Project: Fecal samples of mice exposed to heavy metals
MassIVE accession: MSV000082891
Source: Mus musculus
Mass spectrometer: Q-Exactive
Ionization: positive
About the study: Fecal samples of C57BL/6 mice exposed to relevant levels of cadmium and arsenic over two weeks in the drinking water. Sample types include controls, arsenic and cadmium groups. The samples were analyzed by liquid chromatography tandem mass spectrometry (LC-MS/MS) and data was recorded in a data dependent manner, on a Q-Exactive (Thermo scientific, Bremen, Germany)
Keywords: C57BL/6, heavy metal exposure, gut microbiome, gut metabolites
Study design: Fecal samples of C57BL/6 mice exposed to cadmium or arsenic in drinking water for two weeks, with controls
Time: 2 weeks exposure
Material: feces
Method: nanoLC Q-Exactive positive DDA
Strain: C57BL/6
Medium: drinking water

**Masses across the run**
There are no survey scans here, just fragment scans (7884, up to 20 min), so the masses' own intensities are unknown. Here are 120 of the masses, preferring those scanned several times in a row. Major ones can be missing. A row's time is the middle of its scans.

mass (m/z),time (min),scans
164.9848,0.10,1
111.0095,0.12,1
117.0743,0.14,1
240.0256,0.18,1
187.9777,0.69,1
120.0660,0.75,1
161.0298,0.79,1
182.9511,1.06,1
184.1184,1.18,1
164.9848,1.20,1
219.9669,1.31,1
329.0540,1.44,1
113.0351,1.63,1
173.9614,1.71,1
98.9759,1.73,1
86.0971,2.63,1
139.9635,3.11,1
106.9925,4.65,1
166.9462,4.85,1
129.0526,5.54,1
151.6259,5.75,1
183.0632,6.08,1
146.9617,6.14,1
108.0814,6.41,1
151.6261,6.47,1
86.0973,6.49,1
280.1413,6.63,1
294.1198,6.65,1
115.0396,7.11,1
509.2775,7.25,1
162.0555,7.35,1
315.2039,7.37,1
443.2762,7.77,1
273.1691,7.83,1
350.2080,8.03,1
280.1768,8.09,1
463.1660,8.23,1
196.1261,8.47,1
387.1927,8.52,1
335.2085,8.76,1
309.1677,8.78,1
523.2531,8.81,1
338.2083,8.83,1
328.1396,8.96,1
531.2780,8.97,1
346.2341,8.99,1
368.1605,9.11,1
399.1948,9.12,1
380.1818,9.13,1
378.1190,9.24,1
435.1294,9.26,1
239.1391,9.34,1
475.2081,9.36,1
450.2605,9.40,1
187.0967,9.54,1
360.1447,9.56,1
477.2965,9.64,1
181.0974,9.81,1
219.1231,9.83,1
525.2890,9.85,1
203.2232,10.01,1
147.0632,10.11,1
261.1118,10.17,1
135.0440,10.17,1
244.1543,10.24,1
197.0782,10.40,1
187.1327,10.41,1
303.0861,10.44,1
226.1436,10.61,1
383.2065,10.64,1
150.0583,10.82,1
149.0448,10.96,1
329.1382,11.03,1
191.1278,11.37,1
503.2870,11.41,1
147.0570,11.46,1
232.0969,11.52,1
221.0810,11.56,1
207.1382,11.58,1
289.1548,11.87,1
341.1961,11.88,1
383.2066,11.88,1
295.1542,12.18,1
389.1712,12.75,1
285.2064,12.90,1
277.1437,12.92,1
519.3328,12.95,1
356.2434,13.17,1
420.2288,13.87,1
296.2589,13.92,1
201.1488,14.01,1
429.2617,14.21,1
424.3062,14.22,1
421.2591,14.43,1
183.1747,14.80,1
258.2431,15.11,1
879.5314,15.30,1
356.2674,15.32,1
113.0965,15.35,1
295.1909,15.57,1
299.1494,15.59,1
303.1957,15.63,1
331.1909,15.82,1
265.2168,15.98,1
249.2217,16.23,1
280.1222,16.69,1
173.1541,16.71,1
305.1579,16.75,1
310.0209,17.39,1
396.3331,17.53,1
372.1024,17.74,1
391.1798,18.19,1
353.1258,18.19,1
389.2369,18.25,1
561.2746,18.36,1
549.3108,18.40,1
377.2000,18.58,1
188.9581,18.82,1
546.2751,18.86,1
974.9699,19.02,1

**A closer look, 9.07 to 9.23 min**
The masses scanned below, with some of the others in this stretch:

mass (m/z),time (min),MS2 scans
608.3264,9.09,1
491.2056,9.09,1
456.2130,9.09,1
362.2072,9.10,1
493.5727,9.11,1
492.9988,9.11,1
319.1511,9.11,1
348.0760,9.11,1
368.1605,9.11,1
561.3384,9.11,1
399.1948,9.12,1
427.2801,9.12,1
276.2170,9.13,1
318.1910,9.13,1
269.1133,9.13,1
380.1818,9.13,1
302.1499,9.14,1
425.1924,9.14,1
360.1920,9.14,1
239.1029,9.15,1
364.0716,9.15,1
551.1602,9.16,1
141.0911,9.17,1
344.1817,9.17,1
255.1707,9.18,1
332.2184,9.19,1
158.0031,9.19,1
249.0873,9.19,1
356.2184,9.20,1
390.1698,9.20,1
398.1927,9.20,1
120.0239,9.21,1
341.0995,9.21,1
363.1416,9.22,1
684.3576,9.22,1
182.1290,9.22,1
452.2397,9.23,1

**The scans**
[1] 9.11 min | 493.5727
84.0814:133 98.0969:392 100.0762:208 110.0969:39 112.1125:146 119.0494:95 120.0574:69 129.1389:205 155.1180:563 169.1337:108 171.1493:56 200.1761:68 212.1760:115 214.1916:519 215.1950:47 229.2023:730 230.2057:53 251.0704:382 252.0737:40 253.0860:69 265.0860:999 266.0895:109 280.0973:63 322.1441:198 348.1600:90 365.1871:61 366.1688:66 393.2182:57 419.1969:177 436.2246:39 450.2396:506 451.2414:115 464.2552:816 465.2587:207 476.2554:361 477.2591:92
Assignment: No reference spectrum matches. Formula: undetermined. Low-mass fragments fit 129.1389 C7H17N2+, 112.1125 C7H14N+, 100.0762 C5H10NO+, 98.0969 C6H12N+, 84.0814 C5H10N+.

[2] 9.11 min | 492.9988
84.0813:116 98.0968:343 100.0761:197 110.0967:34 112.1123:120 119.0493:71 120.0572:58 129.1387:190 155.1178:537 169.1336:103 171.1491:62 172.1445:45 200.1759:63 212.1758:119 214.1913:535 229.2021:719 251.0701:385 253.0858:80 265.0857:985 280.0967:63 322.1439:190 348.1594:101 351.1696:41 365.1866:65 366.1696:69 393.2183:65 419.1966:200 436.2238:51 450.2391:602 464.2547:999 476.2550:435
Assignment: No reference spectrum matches. Formula: undetermined. Low-mass fragments fit 129.1387 C7H17N2+, 112.1123 C7H14N+, 98.0968 C6H12N+, 84.0813 C5H10N+.

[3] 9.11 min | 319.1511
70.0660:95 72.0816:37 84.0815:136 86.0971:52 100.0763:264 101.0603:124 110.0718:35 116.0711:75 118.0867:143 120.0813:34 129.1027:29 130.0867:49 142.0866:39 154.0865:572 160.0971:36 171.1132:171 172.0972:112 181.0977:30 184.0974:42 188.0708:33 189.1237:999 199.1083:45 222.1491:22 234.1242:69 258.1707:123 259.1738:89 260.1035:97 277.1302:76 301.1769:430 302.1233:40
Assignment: Best ion formula, uncertain: C14H19N6O3+. A better scan would help confirm this.

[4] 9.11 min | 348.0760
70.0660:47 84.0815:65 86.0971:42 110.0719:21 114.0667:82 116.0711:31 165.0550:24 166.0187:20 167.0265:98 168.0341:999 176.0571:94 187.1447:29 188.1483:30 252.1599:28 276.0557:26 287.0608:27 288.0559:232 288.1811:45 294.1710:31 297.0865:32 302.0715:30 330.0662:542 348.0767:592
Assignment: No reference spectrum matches. Ranked ion formulas (unconfirmed): C14H14N5O4S+, score 0.12. Losses from the precursor: H2O to 330.0662, C2H4O2 to 288.0559. Low-mass fragments fit 114.0667 C4H8N3O+, 84.0815 C5H10N+.

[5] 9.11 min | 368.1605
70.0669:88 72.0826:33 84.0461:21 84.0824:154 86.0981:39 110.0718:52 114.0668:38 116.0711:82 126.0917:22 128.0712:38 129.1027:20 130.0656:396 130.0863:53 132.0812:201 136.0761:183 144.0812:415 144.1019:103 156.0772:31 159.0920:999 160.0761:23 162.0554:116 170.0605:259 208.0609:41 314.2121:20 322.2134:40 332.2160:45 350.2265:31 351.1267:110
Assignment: Tentatively Tryptophyltyrosine, NC(Cc1c[nH]c2ccccc12)C(=O)NC(Cc1ccc(O)cc1)C(=O)O or a related isomer (C20H21N3O4, [M+H]+).
Peak formulas, by exact mass: 110.0718 = C5H8N3+ | 116.0711 = C5H10NO2+ | 130.0656 = C9H8N+ | 130.0863 = C6H12NO2+ | 132.0812 = C9H10N+ | 136.0761 = C8H10NO+ | 144.0812 = C10H10N+ | 144.1019 = C7H14NO2+ | 159.0920 = C10H11N2+ | 162.0554 = C9H8NO2+ | 170.0605 = C11H8NO+ | 208.0609 = C10H10NO4+

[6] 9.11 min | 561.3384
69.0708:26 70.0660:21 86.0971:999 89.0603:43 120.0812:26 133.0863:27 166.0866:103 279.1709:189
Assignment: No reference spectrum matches. Ranked ion formulas (unconfirmed): C27H49N2O10+, score 0.27. Low-mass fragments fit 86.0971 C5H12N+. Possible markers: 86.0971 (leucine or isoleucine immonium).

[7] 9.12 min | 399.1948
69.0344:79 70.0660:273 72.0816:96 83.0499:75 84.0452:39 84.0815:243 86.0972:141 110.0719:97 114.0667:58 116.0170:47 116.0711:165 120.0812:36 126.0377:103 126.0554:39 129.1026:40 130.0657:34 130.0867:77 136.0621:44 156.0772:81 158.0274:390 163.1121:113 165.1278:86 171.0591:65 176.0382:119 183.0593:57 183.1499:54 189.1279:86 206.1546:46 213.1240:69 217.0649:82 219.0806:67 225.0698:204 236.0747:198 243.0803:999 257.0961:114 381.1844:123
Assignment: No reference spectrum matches. Ranked ion formulas (unconfirmed): C19H31N2O5S+, score 0.35. Losses from the precursor: H2O to 381.1844. Low-mass fragments fit 156.0772 C6H10N3O2+, 116.0711 C5H10NO2+, 114.0667 C4H8N3O+, 86.0972 C5H12N+, 84.0815 C5H10N+, 83.0499 C5H7O+, 72.0816 C4H10N+, 70.0660 C4H8N+, 69.0344 C4H5O+. Possible markers: 84.0815 (lysine or pipecolate immonium), 70.0660 (proline immonium).

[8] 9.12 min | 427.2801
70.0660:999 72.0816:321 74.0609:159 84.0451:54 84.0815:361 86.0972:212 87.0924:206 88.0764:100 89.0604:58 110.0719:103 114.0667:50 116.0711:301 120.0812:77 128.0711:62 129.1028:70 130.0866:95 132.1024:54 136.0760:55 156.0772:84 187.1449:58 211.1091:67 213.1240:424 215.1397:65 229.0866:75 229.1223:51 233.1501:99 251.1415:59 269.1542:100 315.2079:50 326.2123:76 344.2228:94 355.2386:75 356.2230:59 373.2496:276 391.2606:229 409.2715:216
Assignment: Ion C22H39N2O6+, likely [M+H]+ of C22H38N2O6; structure open. A better scan would help confirm this.
Peak formulas, by exact mass: 70.0660 = C4H8N+ | 72.0816 = C4H10N+ | 74.0609 = C3H8NO+ | 84.0451 = C4H6NO+ | 84.0815 = C5H10N+ | 86.0972 = C5H12N+ | 87.0924 = C4H11N2+ | 88.0764 = C4H10NO+ | 116.0711 = C5H10NO2+ | 120.0812 = C8H10N+ | 128.0711 = C6H10NO2+ | 129.1028 = C6H13N2O+ | 130.0866 = C6H12NO2+ | 132.1024 = C6H14NO2+ | 136.0760 = C8H10NO+ | 187.1449 = C9H19N2O2+ | 211.1091 = C10H15N2O3+ | 213.1240 = C10H17N2O3+ | 215.1397 = C10H19N2O3+ | 229.0866 = C14H13O3+ | 229.1223 = C15H17O2+ | 233.1501 = C10H21N2O4+ | 251.1415 = C13H19N2O3+ | 315.2079 = C19H27N2O2+ | 326.2123 = C21H28NO2+ | 344.2228 = C21H30NO3+ | 355.2386 = C22H31N2O2+ | 356.2230 = C22H30NO3+ | 373.2496 = C22H33N2O3+ (3 H2O lost) | 391.2606 = C22H35N2O4+ (2 H2O lost) | 409.2715 = C22H37N2O5+ (H2O lost)

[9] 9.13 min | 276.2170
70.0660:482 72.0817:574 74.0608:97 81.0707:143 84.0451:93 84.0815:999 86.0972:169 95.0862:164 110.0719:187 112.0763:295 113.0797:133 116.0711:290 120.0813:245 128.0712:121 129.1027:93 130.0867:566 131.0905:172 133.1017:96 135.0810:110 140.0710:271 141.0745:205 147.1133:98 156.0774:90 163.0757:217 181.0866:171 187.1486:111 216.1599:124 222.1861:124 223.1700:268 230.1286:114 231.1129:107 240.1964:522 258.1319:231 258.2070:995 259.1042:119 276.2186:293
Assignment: Ion C14H30NO4+, likely [M+H]+ of C14H29NO4; structure open.
Peak formulas, by exact mass: 70.0660 = C4H8N+ | 72.0817 = C4H10N+ | 74.0608 = C3H8NO+ | 81.0707 = C6H9+ | 84.0451 = C4H6NO+ | 84.0815 = C5H10N+ | 86.0972 = C5H12N+ | 95.0862 = C7H11+ | 112.0763 = C6H10NO+ | 116.0711 = C5H10NO2+ | 120.0813 = C8H10N+ | 128.0712 = C6H10NO2+ | 130.0867 = C6H12NO2+ | 133.1017 = C10H13+ | 135.0810 = C9H11O+ | 140.0710 = C7H10NO2+ | 187.1486 = C14H19+ | 216.1599 = C11H22NO3+ (C3H8O lost) | 222.1861 = C14H24NO+ (3 H2O lost) | 223.1700 = C14H23O2+ (2 H2O + NH3 lost) | 240.1964 = C14H26NO2+ (2 H2O lost) | 258.2070 = C14H28NO3+ (H2O lost) | 276.2186 = C14H30NO4+ precursor

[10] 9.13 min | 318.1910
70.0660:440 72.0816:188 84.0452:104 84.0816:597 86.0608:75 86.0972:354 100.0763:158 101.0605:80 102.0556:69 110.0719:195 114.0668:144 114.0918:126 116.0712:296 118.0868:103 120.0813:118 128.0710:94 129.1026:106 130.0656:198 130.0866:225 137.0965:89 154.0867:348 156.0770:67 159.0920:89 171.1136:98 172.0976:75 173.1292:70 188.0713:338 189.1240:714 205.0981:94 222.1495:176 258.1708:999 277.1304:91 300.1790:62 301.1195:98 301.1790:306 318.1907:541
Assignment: Best ion formula, uncertain: C15H28NO6+. The call may need more than this one scan.
Peak formulas, by exact mass: 70.0660 = C4H8N+ | 72.0816 = C4H10N+ | 84.0452 = C4H6NO+ | 84.0816 = C5H10N+ | 86.0608 = C4H8NO+ | 86.0972 = C5H12N+ | 100.0763 = C5H10NO+ | 101.0605 = C5H9O2+ | 102.0556 = C4H8NO2+ | 114.0918 = C6H12NO+ | 116.0712 = C5H10NO2+ | 118.0868 = C5H12NO2+ | 120.0813 = C8H10N+ | 128.0710 = C6H10NO2+ | 130.0656 = C9H8N+ | 130.0866 = C6H12NO2+ | 137.0965 = C9H13O+ | 154.0867 = C8H12NO2+ | 172.0976 = C8H14NO3+ | 222.1495 = C13H20NO2+ | 258.1708 = C13H24NO4+ (C2H4O2 lost) | 318.1907 = C15H28NO6+ precursor

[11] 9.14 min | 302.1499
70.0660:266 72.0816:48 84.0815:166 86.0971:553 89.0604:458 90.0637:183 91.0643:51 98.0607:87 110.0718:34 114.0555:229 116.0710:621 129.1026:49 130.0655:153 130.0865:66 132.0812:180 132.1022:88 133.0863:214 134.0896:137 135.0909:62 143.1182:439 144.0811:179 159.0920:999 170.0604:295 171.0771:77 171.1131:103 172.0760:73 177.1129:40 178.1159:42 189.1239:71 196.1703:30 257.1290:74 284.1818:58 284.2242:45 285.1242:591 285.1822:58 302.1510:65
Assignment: trp-pro, NC(Cc1c[nH]c2ccccc12)C(=O)N1CCCC1C(=O)O or a close isomer (C16H19N3O3, [M+H]+).
Peak formulas, by exact mass: 70.0660 = C4H8N+ | 72.0816 = C4H10N+ | 84.0815 = C5H10N+ | 86.0971 = C5H12N+ | 98.0607 = C5H8NO+ | 114.0555 = C5H8NO2+ | 116.0710 = C5H10NO2+ | 129.1026 = C6H13N2O+ | 130.0655 = C9H8N+ | 130.0865 = C6H12NO2+ | 132.0812 = C9H10N+ | 132.1022 = C6H14NO2+ | 143.1182 = C7H15N2O+ | 144.0811 = C10H10N+ | 159.0920 = C10H11N2+ | 170.0604 = C11H8NO+ | 171.0771 = C7H11N2O3+ | 171.1131 = C8H15N2O2+ | 172.0760 = C11H10NO+ | 257.1290 = C15H17N2O2+ (CH3NO lost) | 285.1242 = C16H17N2O3+ (NH3 lost) | 302.1510 = C16H20N3O3+ precursor

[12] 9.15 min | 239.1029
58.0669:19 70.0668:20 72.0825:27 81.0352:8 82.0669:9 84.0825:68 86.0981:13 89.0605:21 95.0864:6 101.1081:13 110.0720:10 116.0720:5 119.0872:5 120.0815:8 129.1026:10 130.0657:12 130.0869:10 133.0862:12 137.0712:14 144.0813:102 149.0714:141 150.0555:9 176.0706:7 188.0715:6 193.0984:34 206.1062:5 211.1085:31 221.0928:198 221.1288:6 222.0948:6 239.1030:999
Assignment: Ion formula C11H15N2O4+; adduct and structure open.
Peak formulas, by exact mass: 89.0605 = C4H9O2+ | 130.0657 = C9H8N+ | 130.0869 = C6H12NO2+ | 137.0712 = C7H9N2O+ | 144.0813 = C10H10N+ (CH5NO4 lost) | 149.0714 = C8H9N2O+ (C3H6O3 lost) | 150.0555 = C8H8NO2+ (C3H7NO2 lost) | 193.0984 = C10H13N2O2+ (CH2O2 lost) | 211.1085 = C10H15N2O3+ (CO lost) | 221.0928 = C11H13N2O3+ (H2O lost) | 239.1030 = C11H15N2O4+ precursor

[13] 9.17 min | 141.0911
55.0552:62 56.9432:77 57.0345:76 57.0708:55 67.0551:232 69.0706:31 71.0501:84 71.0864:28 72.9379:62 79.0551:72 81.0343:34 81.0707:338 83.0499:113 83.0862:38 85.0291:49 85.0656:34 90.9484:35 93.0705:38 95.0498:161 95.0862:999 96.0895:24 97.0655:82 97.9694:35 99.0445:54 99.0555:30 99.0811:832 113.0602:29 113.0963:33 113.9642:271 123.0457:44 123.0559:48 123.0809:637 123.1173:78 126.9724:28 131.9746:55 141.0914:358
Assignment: Ion C8H13O2+, likely [M+H]+ of C8H12O2; structure open.
Peak formulas, by exact mass: 55.0552 = C4H7+ (C4H6O2 lost) | 57.0345 = C3H5O+ (C5H8O lost) | 57.0708 = C4H9+ (C4H4O2 lost) | 67.0551 = C5H7+ (C3H6O2 lost) | 71.0501 = C4H7O+ (C4H6O lost) | 79.0551 = C6H7+ (C2H6O2 lost) | 81.0707 = C6H9+ (C2H4O2 lost) | 83.0499 = C5H7O+ (C3H6O lost) | 85.0291 = C4H5O2+ (C4H8 lost) | 95.0498 = C6H7O+ (C2H6O lost) | 95.0862 = C7H11+ (CH2O2 lost) | 97.0655 = C6H9O+ (C2H4O lost) | 99.0445 = C5H7O2+ (C3H6 lost) | 99.0811 = C6H11O+ (C2H2O lost) | 123.0809 = C8H11O+ (H2O lost) | 141.0914 = C8H13O2+ precursor

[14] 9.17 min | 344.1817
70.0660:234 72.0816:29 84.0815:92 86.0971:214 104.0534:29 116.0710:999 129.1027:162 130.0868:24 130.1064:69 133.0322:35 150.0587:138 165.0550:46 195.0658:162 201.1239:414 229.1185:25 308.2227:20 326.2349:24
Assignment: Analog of Valylproline (CC(C)C(N)C(=O)N1CCCC1C(=O)O); mass difference +129.0426, +C5H7NO3. Formula C15H25N3O6, [M+H]+. The formula is firmer than the structure.
Peak formulas, by exact mass: 70.0660 = C4H8N+ | 72.0816 = C4H10N+ | 84.0815 = C5H10N+ | 86.0971 = C5H12N+ | 116.0710 = C5H10NO2+ | 129.1027 = C6H13N2O+ | 130.0868 = C6H12NO2+ | 201.1239 = C9H17N2O3+

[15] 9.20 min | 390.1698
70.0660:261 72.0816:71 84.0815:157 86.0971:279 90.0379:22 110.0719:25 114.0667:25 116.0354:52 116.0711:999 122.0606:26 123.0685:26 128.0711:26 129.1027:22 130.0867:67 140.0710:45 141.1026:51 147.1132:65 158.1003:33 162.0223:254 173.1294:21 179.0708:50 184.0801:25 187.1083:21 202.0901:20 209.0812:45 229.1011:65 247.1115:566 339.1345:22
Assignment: Ion C16H28N3O6S+, likely [M+H]+ of C16H27N3O6S; structure open.
Peak formulas, by exact mass: 70.0660 = C4H8N+ | 72.0816 = C4H10N+ | 84.0815 = C5H10N+ | 86.0971 = C5H12N+ | 116.0354 = C4H6NO3+ | 116.0711 = C5H10NO2+ | 130.0867 = C6H12NO2+ | 140.0710 = C7H10NO2+ | 141.1026 = C7H13N2O+ | 147.1132 = C6H15N2O2+ | 162.0223 = C5H8NO3S+ | 179.0708 = C10H11O3+ | 209.0812 = C11H13O4+ | 229.1011 = C10H17N2O2S+ | 247.1115 = C10H19N2O3S+

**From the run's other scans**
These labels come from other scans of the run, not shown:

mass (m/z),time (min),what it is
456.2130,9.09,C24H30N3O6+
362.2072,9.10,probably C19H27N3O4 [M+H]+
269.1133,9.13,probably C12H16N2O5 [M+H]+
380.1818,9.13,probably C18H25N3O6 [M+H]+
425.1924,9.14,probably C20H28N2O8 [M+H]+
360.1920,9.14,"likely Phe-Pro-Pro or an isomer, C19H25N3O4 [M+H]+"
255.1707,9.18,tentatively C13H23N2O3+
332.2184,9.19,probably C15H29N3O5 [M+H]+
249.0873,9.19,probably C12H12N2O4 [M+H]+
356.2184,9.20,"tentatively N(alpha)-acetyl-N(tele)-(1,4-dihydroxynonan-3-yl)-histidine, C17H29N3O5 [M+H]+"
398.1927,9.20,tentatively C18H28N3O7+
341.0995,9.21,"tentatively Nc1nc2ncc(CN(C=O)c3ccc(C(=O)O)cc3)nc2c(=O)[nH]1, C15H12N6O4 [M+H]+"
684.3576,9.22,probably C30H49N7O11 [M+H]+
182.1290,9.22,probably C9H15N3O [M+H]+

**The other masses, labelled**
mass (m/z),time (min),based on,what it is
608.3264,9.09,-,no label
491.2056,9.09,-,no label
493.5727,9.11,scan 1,no label
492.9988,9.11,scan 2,no label
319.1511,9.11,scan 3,tentatively C14H19N6O3+
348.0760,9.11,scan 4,no label
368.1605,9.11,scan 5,"tentatively Tryptophyltyrosine or an isomer, C20H21N3O4 [M+H]+"
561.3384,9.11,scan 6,no label
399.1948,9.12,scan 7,no label
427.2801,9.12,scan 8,probably C22H38N2O6 [M+H]+
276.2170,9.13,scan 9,probably C14H29NO4 [M+H]+
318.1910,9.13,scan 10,tentatively C15H28NO6+
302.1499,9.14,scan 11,"trp-pro or an isomer, C16H19N3O3 [M+H]+"
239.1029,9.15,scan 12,C11H15N2O4+
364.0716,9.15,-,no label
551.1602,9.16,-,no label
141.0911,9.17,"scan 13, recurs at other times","probably C8H12O2 [M+H]+ (perhaps background, or a peak's tail)"
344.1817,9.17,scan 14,probably C15H25N3O6 [M+H]+
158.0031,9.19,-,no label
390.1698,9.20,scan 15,probably C16H27N3O6S [M+H]+
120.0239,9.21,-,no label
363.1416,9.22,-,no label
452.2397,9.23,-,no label